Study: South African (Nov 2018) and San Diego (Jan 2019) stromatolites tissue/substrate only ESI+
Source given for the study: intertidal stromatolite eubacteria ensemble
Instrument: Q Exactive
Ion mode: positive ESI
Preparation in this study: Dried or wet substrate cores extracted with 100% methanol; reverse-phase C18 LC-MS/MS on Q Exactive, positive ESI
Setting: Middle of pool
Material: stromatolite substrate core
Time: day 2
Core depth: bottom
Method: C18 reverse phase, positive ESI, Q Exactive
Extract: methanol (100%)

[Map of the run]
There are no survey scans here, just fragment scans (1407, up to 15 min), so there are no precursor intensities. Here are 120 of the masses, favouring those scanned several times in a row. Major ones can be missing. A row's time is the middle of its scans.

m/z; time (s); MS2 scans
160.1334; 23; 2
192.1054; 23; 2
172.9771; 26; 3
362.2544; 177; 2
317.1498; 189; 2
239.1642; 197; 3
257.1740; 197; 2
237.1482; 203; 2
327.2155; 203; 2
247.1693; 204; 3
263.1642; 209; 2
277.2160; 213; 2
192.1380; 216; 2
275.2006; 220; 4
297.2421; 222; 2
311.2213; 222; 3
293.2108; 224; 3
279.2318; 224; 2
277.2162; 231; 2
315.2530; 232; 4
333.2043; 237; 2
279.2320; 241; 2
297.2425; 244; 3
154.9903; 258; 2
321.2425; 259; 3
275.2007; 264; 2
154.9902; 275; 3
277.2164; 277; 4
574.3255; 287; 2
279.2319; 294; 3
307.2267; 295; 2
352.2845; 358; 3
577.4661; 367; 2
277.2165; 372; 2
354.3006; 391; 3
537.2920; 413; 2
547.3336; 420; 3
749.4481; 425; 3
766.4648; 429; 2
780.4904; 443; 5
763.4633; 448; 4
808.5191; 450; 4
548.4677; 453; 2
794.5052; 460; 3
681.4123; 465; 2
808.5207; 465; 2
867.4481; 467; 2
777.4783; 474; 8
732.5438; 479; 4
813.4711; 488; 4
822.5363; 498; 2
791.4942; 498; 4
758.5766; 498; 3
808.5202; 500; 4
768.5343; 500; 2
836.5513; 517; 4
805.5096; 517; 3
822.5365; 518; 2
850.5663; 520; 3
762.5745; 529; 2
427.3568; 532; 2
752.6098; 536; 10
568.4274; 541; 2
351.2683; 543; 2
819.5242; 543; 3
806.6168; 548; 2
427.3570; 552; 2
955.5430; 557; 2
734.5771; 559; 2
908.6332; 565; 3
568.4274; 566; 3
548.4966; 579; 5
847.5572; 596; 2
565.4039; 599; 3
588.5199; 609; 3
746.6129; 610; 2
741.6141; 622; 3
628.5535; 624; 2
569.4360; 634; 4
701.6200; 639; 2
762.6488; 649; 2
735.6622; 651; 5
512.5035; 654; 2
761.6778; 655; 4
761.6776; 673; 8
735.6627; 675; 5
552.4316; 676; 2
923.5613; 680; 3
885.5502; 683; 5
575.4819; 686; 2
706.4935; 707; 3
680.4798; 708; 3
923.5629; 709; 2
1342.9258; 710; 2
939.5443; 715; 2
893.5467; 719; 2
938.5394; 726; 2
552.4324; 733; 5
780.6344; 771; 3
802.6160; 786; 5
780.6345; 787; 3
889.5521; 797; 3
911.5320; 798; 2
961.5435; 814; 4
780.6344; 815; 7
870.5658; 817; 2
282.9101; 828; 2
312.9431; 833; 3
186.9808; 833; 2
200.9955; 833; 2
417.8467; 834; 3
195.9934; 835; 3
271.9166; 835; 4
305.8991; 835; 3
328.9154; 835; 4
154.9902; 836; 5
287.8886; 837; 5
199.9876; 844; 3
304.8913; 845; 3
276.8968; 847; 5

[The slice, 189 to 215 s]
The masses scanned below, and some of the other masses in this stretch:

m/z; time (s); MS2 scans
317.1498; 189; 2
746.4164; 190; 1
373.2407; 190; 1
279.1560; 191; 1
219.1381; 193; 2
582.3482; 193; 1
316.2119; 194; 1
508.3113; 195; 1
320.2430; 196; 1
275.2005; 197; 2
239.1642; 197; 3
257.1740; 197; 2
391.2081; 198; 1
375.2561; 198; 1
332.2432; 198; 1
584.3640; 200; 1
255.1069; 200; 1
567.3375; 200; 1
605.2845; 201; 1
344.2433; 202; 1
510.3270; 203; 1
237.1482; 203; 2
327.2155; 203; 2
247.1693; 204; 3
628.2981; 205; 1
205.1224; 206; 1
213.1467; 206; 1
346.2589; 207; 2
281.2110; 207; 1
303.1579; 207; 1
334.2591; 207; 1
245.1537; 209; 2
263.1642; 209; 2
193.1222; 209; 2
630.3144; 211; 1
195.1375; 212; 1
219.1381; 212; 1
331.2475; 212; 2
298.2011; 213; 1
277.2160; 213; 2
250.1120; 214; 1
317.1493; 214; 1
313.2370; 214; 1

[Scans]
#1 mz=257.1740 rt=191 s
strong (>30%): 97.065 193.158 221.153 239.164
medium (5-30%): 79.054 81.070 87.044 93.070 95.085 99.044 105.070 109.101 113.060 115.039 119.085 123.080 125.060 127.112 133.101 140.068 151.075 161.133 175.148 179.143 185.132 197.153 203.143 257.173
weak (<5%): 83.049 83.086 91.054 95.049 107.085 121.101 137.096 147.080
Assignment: Composition C14H25O4+; not identified further. Confidence 1.00.
Fragment ions: 79.054 C6H7+; 81.070 C6H9+; 83.049 C5H7O+; 87.044 C4H7O2+; 91.054 C7H7+; 93.070 C7H9+; 95.085 C7H11+; 97.065 C6H9O+; 99.044 C5H7O2+; 105.070 C8H9+; 107.085 C8H11+; 109.101 C8H13+; 113.060 C6H9O2+; 115.039 C5H7O3+; 119.085 C9H11+; 121.101 C9H13+; 123.080 C8H11O+; 125.060 C7H9O2+; 127.112 C8H15O+; 133.101 C10H13+; 137.096 C9H13O+; 161.133 C12H17+; 175.148 C13H19+; 179.143 C12H19O+; 185.132 C14H17+; 193.158 C13H21O+; 197.153 C12H21O2+; 203.143 C14H19O+; 221.153 C14H21O2+; 239.164 C14H23O3+; 257.173 C14H25O4+ precursor

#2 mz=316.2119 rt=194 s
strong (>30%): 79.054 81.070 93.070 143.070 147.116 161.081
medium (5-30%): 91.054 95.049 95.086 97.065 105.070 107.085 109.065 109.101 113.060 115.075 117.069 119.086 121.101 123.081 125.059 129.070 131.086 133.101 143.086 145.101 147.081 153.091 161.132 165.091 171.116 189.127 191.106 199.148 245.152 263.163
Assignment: Ion C16H30NO5+, likely [M+NH4]+ of C16H26O5; structure open. Confidence 0.99.
Fragment ions: 79.054 C6H7+; 81.070 C6H9+; 91.054 C7H7+; 93.070 C7H9+; 95.049 C6H7O+; 95.086 C7H11+; 97.065 C6H9O+; 105.070 C8H9+; 107.085 C8H11+; 109.065 C7H9O+; 109.101 C8H13+; 113.060 C6H9O2+; 115.075 C6H11O2+; 117.069 C9H9+; 119.086 C9H11+; 121.101 C9H13+; 123.081 C8H11O+; 125.059 C7H9O2+; 129.070 C10H9+; 131.086 C10H11+; 133.101 C10H13+; 143.070 C7H11O3+; 143.086 C11H11+; 145.101 C11H13+; 147.081 C10H11O+; 147.116 C11H15+; 153.091 C9H13O2+; 161.081 C7H13O4+; 161.132 C12H17+; 165.091 C10H13O2+; 171.116 C13H15+; 189.127 C13H17O+; 199.148 C15H19+; 263.163 C16H23O3+

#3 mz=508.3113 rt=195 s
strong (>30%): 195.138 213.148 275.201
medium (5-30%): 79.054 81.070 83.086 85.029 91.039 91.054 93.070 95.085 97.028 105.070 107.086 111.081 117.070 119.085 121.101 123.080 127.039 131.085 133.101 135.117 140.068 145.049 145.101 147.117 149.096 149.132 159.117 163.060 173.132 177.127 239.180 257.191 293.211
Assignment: Ion C24H46NO10+, likely [M+NH4]+ of C24H42O10; structure open. Confidence 0.96.
Fragment ions: 79.054 C6H7+; 81.070 C6H9+; 83.086 C6H11+; 85.029 C4H5O2+; 91.039 C3H7O3+; 91.054 C7H7+; 93.070 C7H9+; 95.085 C7H11+; 97.028 C5H5O2+; 105.070 C8H9+; 107.086 C8H11+; 111.081 C7H11O+; 117.070 C9H9+; 119.085 C9H11+; 121.101 C9H13+; 123.080 C8H11O+; 127.039 C6H7O3+; 131.085 C10H11+; 133.101 C10H13+; 135.117 C10H15+; 145.049 C6H9O4+; 145.101 C11H13+; 147.117 C11H15+; 149.096 C10H13O+; 149.132 C11H17+; 159.117 C12H15+; 163.060 C6H11O5+; 173.132 C13H17+; 177.127 C12H17O+; 195.138 C12H19O2+; 213.148 C12H21O3+; 239.180 C18H23+; 257.191 C18H25O+; 275.201 C18H27O2+

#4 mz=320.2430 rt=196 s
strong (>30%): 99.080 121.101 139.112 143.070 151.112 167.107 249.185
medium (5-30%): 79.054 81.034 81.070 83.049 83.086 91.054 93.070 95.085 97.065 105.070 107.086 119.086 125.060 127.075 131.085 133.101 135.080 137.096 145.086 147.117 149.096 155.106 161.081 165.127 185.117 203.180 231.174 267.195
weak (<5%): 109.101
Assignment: Tentatively the lipid FA 16:1;O3 (C16H30O5, [M+NH4]+). Confidence 0.69.
Fragment ions: 79.054 C6H7+; 81.034 C5H5O+; 81.070 C6H9+; 83.049 C5H7O+; 83.086 C6H11+; 91.054 C7H7+; 93.070 C7H9+; 95.085 C7H11+; 97.065 C6H9O+; 99.080 C6H11O+; 105.070 C8H9+; 107.086 C8H11+; 109.101 C8H13+; 119.086 C9H11+; 121.101 C9H13+; 125.060 C7H9O2+; 127.075 C7H11O2+; 131.085 C10H11+; 133.101 C10H13+; 135.080 C9H11O+; 137.096 C9H13O+; 139.112 C9H15O+; 143.070 C7H11O3+; 145.086 C7H13O3+; 147.117 C11H15+; 149.096 C10H13O+; 151.112 C10H15O+; 155.106 C9H15O2+; 161.081 C7H13O4+; 165.127 C11H17O+; 167.107 C10H15O2+; 203.180 C15H23+; 231.174 C16H23O+; 249.185 C16H25O2+; 267.195 C16H27O3+

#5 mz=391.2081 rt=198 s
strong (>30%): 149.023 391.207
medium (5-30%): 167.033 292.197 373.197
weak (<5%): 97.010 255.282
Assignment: Ion formula probably C20H32NaO6+. Confidence 0.67.
Fragment ions: 149.023 C8H5O3+; 391.207 C20H32NaO6+ precursor

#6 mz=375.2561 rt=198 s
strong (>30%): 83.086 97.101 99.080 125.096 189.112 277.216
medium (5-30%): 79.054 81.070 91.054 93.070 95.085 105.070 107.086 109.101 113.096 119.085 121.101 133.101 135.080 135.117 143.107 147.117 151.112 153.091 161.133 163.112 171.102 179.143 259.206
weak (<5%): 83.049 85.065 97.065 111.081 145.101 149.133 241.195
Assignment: Tentative formulas, best first: C20H39O4S+ 0.53. The first would be C20H38O4S as [M+H]+. If C20H39O4S+: assigned ions: 277.216 C18H29O2+, 259.206 C18H27O+, 189.112 C9H17O4+, 179.143 C12H19O+, 171.102 C9H15O3+, 163.112 C11H15O+, 161.133 C12H17+, 153.091 C9H13O2+, 151.112 C10H15O+, 149.133 C11H17+, 147.117 C11H15+, 143.107 C8H15O2+, 135.117 C10H15+, 135.080 C9H11O+, 133.101 C10H13+, 125.096 C8H13O+, 121.101 C9H13+, 119.085 C9H11+, 113.096 C7H13O+, 111.081 C7H11O+, 109.101 C8H13+, 107.086 C8H11+, 105.070 C8H9+, 99.080 C6H11O+, 97.101 C7H13+, 97.065 C6H9O+, 95.085 C7H11+, 93.070 C7H9+, 91.054 C7H7+, 83.086 C6H11+, 81.070 C6H9+, 79.054 C6H7+. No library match.

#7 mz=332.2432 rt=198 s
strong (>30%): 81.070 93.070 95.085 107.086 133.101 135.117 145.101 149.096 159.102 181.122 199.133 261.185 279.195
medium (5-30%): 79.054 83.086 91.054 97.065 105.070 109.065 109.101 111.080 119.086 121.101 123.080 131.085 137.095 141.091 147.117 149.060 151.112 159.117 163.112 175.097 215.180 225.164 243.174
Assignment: Composition C17H34NO5+; not identified further. Confidence 1.00.
Fragment ions: 79.054 C6H7+; 81.070 C6H9+; 83.086 C6H11+; 91.054 C7H7+; 93.070 C7H9+; 95.085 C7H11+; 97.065 C6H9O+; 105.070 C8H9+; 107.086 C8H11+; 109.065 C7H9O+; 109.101 C8H13+; 111.080 C7H11O+; 119.086 C9H11+; 121.101 C9H13+; 123.080 C8H11O+; 131.085 C10H11+; 133.101 C10H13+; 135.117 C10H15+; 137.095 C9H13O+; 141.091 C8H13O2+; 145.101 C11H13+; 147.117 C11H15+; 149.060 C9H9O2+; 149.096 C10H13O+; 151.112 C10H15O+; 159.102 C8H15O3+; 159.117 C12H15+; 163.112 C11H15O+; 175.097 C8H15O4+; 181.122 C11H17O2+; 199.133 C11H19O3+; 215.180 C16H23+; 243.174 C17H23O+; 261.185 C17H25O2+; 279.195 C17H27O3+

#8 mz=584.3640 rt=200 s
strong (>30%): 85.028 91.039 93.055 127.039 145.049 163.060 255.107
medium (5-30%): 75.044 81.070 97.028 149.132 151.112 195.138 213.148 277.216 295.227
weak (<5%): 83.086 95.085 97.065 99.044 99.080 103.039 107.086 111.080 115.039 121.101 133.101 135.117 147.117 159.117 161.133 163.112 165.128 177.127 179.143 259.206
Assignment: Ion C27H54NO12+, likely [M+NH4]+ of C27H50O12; structure open. Confidence 0.98.
Fragment ions: 75.044 C3H7O2+; 81.070 C6H9+; 85.028 C4H5O2+; 91.039 C3H7O3+; 93.055 C3H9O3+; 97.028 C5H5O2+; 99.080 C6H11O+; 127.039 C6H7O3+; 133.101 C10H13+; 135.117 C10H15+; 145.049 C6H9O4+; 149.132 C11H17+; 151.112 C10H15O+; 163.060 C6H11O5+; 195.138 C12H19O2+; 213.148 C12H21O3+; 255.107 C9H19O8+; 277.216 C18H29O2+; 295.227 C18H31O3+

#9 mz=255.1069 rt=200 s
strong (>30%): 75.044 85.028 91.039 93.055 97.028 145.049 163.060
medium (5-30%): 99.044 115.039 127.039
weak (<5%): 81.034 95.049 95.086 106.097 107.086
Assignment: Tentatively OCC(O)COC1OC(CO)C(O)C(O)C1O or a related isomer (C9H18O8, [M+H]+). Confidence 0.51.
Fragment ions: 75.044 C3H7O2+; 81.034 C5H5O+; 85.028 C4H5O2+; 91.039 C3H7O3+; 93.055 C3H9O3+; 95.049 C6H7O+; 97.028 C5H5O2+; 99.044 C5H7O2+; 115.039 C5H7O3+; 127.039 C6H7O3+; 145.049 C6H9O4+; 163.060 C6H11O5+
Chance of each structure for C9H18O8 [M+H]+: OCC(O)COC1OC(CO)C(O)C(O)C1O (32%); 2-(alpha-galactosyl)glycerol, OCC(CO)OC1OC(CO)C(O)C(O)C1O (23%); OCC(O)COC1(O)COC(C(O)CO)C1O (3%); none of these (42%)

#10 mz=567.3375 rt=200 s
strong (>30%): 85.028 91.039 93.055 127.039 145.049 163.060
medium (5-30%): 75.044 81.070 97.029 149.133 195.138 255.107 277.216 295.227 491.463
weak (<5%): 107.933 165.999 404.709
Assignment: Comes out with scan 8, and together they fit one molecule, C27H50O12, as [M+NH4]+ there and [M+H]+ here. The ion is then C27H51O12+.
Fragment ions: 75.044 C3H7O2+; 81.070 C6H9+; 85.028 C4H5O2+; 91.039 C3H7O3+; 93.055 C3H9O3+; 97.029 C5H5O2+; 127.039 C6H7O3+; 145.049 C6H9O4+; 149.133 C11H17+; 163.060 C6H11O5+; 195.138 C12H19O2+; 255.107 C9H19O8+; 277.216 C18H29O2+; 295.227 C18H31O3+

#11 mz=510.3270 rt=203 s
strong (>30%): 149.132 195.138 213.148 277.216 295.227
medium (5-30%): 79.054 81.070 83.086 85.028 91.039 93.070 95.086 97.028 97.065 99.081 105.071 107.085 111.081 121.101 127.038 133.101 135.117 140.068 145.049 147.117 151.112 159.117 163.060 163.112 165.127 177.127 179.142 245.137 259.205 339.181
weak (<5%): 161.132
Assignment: Ion C24H48NO10+, likely [M+NH4]+ of C24H44O10; structure open. Confidence 0.97. Class: Fatty Acyls.
Fragment ions: 79.054 C6H7+; 81.070 C6H9+; 83.086 C6H11+; 85.028 C4H5O2+; 91.039 C3H7O3+; 93.070 C7H9+; 95.086 C7H11+; 97.028 C5H5O2+; 97.065 C6H9O+; 99.081 C6H11O+; 107.085 C8H11+; 111.081 C7H11O+; 121.101 C9H13+; 127.038 C6H7O3+; 133.101 C10H13+; 135.117 C10H15+; 145.049 C6H9O4+; 147.117 C11H15+; 149.132 C11H17+; 151.112 C10H15O+; 159.117 C12H15+; 161.132 C12H17+; 163.060 C6H11O5+; 163.112 C11H15O+; 165.127 C11H17O+; 177.127 C12H17O+; 179.142 C12H19O+; 195.138 C12H19O2+; 213.148 C12H21O3+; 259.205 C18H27O+; 277.216 C18H29O2+

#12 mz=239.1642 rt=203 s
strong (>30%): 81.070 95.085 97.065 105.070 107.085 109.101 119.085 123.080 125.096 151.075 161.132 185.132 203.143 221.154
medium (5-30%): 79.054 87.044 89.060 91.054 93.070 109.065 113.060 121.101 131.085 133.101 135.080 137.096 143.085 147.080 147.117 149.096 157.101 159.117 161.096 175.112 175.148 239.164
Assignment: Composition C14H23O3+; not identified further. Confidence 1.00.
Fragment ions: 79.054 C6H7+; 81.070 C6H9+; 87.044 C4H7O2+; 91.054 C7H7+; 93.070 C7H9+; 95.085 C7H11+; 97.065 C6H9O+; 105.070 C8H9+; 107.085 C8H11+; 109.065 C7H9O+; 109.101 C8H13+; 113.060 C6H9O2+; 119.085 C9H11+; 121.101 C9H13+; 123.080 C8H11O+; 125.096 C8H13O+; 131.085 C10H11+; 133.101 C10H13+; 135.080 C9H11O+; 137.096 C9H13O+; 143.085 C11H11+; 147.117 C11H15+; 149.096 C10H13O+; 151.075 C9H11O2+; 157.101 C12H13+; 159.117 C12H15+; 161.096 C11H13O+; 161.132 C12H17+; 175.112 C12H15O+; 175.148 C13H19+; 185.132 C14H17+; 203.143 C14H19O+; 221.154 C14H21O2+; 239.164 C14H23O3+ precursor

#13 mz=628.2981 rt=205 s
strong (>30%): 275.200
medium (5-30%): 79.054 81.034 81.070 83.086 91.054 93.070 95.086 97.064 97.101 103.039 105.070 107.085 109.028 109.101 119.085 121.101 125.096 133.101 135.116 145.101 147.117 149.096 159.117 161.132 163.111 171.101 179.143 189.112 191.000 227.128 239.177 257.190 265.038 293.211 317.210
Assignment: Small ions: 161.132 C12H17+, 159.117 C12H15+, 149.096 C10H13O+, 147.117 C11H15+, 145.101 C11H13+, 135.116 C10H15+, 133.101 C10H13+, 125.096 C8H13O+, 121.101 C9H13+, 119.085 C9H11+, 109.101 C8H13+, 109.028 C6H5O2+, 107.085 C8H11+, 105.070 C8H9+, 103.039 C4H7O3+, 97.101 C7H13+, 95.086 C7H11+, 93.070 C7H9+, 91.054 C7H7+, 83.086 C6H11+, 81.070 C6H9+, 81.034 C5H5O+, 79.054 C6H7+. Tentative formulas, best first: C30H46NO13+ 0.32. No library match.

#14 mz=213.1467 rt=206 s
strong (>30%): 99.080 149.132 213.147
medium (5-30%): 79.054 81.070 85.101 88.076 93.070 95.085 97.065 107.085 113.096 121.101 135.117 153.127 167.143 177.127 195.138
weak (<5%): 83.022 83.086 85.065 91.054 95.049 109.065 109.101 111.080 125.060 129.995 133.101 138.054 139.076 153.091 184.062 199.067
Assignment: Small ions: 167.143 C11H19O+, 153.127 C10H17O+, 149.132 C11H17+, 139.076 C8H11O2+, 135.117 C10H15+, 125.060 C7H9O2+, 121.101 C9H13+, 113.096 C7H13O+, 111.080 C7H11O+, 109.065 C7H9O+, 107.085 C8H11+, 99.080 C6H11O+, 97.065 C6H9O+, 95.085 C7H11+, 93.070 C7H9+, 85.101 C6H13+, 85.065 C5H9O+, 83.086 C6H11+, 81.070 C6H9+, 79.054 C6H7+. No confident formula. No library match.

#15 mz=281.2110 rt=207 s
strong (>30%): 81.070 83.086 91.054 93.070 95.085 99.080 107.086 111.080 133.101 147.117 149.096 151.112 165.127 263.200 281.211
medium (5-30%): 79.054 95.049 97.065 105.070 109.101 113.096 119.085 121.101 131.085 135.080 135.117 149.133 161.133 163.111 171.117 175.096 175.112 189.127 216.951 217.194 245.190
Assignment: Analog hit: 8-[3-oxo-2-[(E)-pent-2-enyl]cyclopenten-1-yl]octanoic acid | CCC=CCC1=C(CCCCCCCC(=O)O)CCC1=O | [M+H]+ | delta -12.0000 | -C. That gives C17H28O3 ([M+H]+). The link is tentative.
Fragment ions: 79.054 C6H7+; 81.070 C6H9+; 83.086 C6H11+; 91.054 C7H7+; 93.070 C7H9+; 95.049 C6H7O+; 95.085 C7H11+; 97.065 C6H9O+; 105.070 C8H9+; 107.086 C8H11+; 109.101 C8H13+; 111.080 C7H11O+; 119.085 C9H11+; 121.101 C9H13+; 131.085 C10H11+; 133.101 C10H13+; 135.080 C9H11O+; 135.117 C10H15+; 147.117 C11H15+; 149.096 C10H13O+; 149.133 C11H17+; 151.112 C10H15O+; 161.133 C12H17+; 163.111 C11H15O+; 165.127 C11H17O+; 245.190 C17H25O+; 263.200 C17H27O2+; 281.211 C17H29O3+ precursor

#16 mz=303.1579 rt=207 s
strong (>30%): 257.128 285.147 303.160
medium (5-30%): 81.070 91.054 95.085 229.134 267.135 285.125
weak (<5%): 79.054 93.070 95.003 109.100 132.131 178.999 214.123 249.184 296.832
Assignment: Ion formula probably C16H24NaO4+. This scan alone may not settle the call. Some main peaks are unassigned, so the spectrum may be mixed.

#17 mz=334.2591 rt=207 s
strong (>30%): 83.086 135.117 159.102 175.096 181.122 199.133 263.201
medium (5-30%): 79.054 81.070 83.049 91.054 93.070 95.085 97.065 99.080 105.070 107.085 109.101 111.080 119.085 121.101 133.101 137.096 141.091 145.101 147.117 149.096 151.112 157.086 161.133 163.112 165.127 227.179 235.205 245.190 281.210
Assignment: Ion C17H36NO5+, likely [M+NH4]+ of C17H32O5; structure open. Confidence 0.99.
Fragment ions: 79.054 C6H7+; 81.070 C6H9+; 83.049 C5H7O+; 83.086 C6H11+; 91.054 C7H7+; 93.070 C7H9+; 95.085 C7H11+; 97.065 C6H9O+; 99.080 C6H11O+; 105.070 C8H9+; 107.085 C8H11+; 109.101 C8H13+; 111.080 C7H11O+; 119.085 C9H11+; 121.101 C9H13+; 133.101 C10H13+; 135.117 C10H15+; 137.096 C9H13O+; 141.091 C8H13O2+; 145.101 C11H13+; 147.117 C11H15+; 149.096 C10H13O+; 151.112 C10H15O+; 157.086 C8H13O3+; 159.102 C8H15O3+; 161.133 C12H17+; 163.112 C11H15O+; 165.127 C11H17O+; 175.096 C8H15O4+; 181.122 C11H17O2+; 235.205 C16H27O+; 245.190 C17H25O+; 263.201 C17H27O2+; 281.210 C17H29O3+

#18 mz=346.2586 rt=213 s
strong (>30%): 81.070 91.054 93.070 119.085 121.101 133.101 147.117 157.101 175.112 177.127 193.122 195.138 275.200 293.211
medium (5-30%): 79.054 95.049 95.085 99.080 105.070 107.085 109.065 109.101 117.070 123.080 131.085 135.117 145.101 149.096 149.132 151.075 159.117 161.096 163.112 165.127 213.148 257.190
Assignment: Ion C18H36NO5+, likely [M+NH4]+ of C18H32O5; structure open. Confidence 0.97.
Fragment ions: 79.054 C6H7+; 81.070 C6H9+; 91.054 C7H7+; 93.070 C7H9+; 95.049 C6H7O+; 95.085 C7H11+; 99.080 C6H11O+; 105.070 C8H9+; 107.085 C8H11+; 109.065 C7H9O+; 109.101 C8H13+; 117.070 C9H9+; 119.085 C9H11+; 121.101 C9H13+; 123.080 C8H11O+; 131.085 C10H11+; 133.101 C10H13+; 135.117 C10H15+; 145.101 C11H13+; 147.117 C11H15+; 149.096 C10H13O+; 149.132 C11H17+; 151.075 C9H11O2+; 157.101 C12H13+; 159.117 C12H15+; 161.096 C11H13O+; 163.112 C11H15O+; 165.127 C11H17O+; 175.112 C12H15O+; 177.127 C12H17O+; 213.148 C12H21O3+; 257.190 C18H25O+; 275.200 C18H27O2+; 293.211 C18H29O3+

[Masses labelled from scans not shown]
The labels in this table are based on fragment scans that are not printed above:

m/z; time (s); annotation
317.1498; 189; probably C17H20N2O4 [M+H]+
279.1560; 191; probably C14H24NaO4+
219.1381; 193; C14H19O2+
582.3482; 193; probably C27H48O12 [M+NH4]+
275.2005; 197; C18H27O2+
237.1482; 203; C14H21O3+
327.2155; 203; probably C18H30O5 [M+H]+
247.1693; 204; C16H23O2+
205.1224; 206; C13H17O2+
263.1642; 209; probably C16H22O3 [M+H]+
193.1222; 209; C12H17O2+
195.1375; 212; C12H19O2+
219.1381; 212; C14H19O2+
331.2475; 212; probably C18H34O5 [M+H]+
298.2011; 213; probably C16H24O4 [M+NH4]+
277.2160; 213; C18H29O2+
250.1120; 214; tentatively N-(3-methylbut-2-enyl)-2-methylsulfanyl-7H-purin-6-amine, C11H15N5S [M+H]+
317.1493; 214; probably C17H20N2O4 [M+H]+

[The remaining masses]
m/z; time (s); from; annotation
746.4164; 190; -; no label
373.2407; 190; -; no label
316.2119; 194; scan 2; probably C16H26O5 [M+NH4]+
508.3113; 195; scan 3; probably C24H42O10 [M+NH4]+
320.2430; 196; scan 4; tentatively FA 16:1;O3, C16H30O5 [M+NH4]+
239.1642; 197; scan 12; C14H23O3+
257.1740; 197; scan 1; C14H25O4+
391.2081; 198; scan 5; tentatively C20H32NaO6+
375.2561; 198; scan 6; no label
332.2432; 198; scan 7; C17H34NO5+
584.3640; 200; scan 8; probably C27H50O12 [M+NH4]+
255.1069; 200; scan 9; tentatively OCC(O)COC1OC(CO)C(O)C(O)C1O or an isomer, C9H18O8 [M+H]+
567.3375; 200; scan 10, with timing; probably [M+H]+ of the molecule that gives 584.3640 (C27H50O12)
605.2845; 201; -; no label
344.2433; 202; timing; probably [M+NH4]+ of the molecule that gives 327.2155 (C18H30O5)
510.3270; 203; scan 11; probably C24H44O10 [M+NH4]+
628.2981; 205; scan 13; no label
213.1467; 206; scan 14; no label
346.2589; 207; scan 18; probably C18H32O5 [M+NH4]+
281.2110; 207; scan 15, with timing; probably [M+H-2H2O]+ of the molecule that gives 334.2591 (C17H32O5)
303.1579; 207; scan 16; tentatively C16H24NaO4+ (the spectrum may be mixed)
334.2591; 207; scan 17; probably C17H32O5 [M+NH4]+
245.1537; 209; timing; probably [M+H-H2O]+ of the molecule that gives 263.1642 (C16H22O3)
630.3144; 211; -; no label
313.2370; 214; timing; probably [M+H-H2O]+ of the molecule that gives 331.2475 (C18H34O5)

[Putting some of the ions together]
- At 200 s, 2 masses probably come from one molecule, C27H50O12: 584.3640 [M+NH4]+ and 567.3375 [M+H]+.
- At 203 s, 2 masses probably come from one molecule, C18H30O5: 327.2155 [M+H]+ and 344.2433 [M+NH4]+.
- At 207 s, 2 masses probably come from one molecule, C17H32O5: 334.2591 [M+NH4]+ and 281.2110 [M+H-2H2O]+.
- At 209 s, 2 masses probably come from one molecule, C16H22O3: 263.1642 [M+H]+ and 245.1537 [M+H-H2O]+.
- At 212 s, 2 masses probably come from one molecule, C18H34O5: 331.2475 [M+H]+ and 313.2370 [M+H-H2O]+.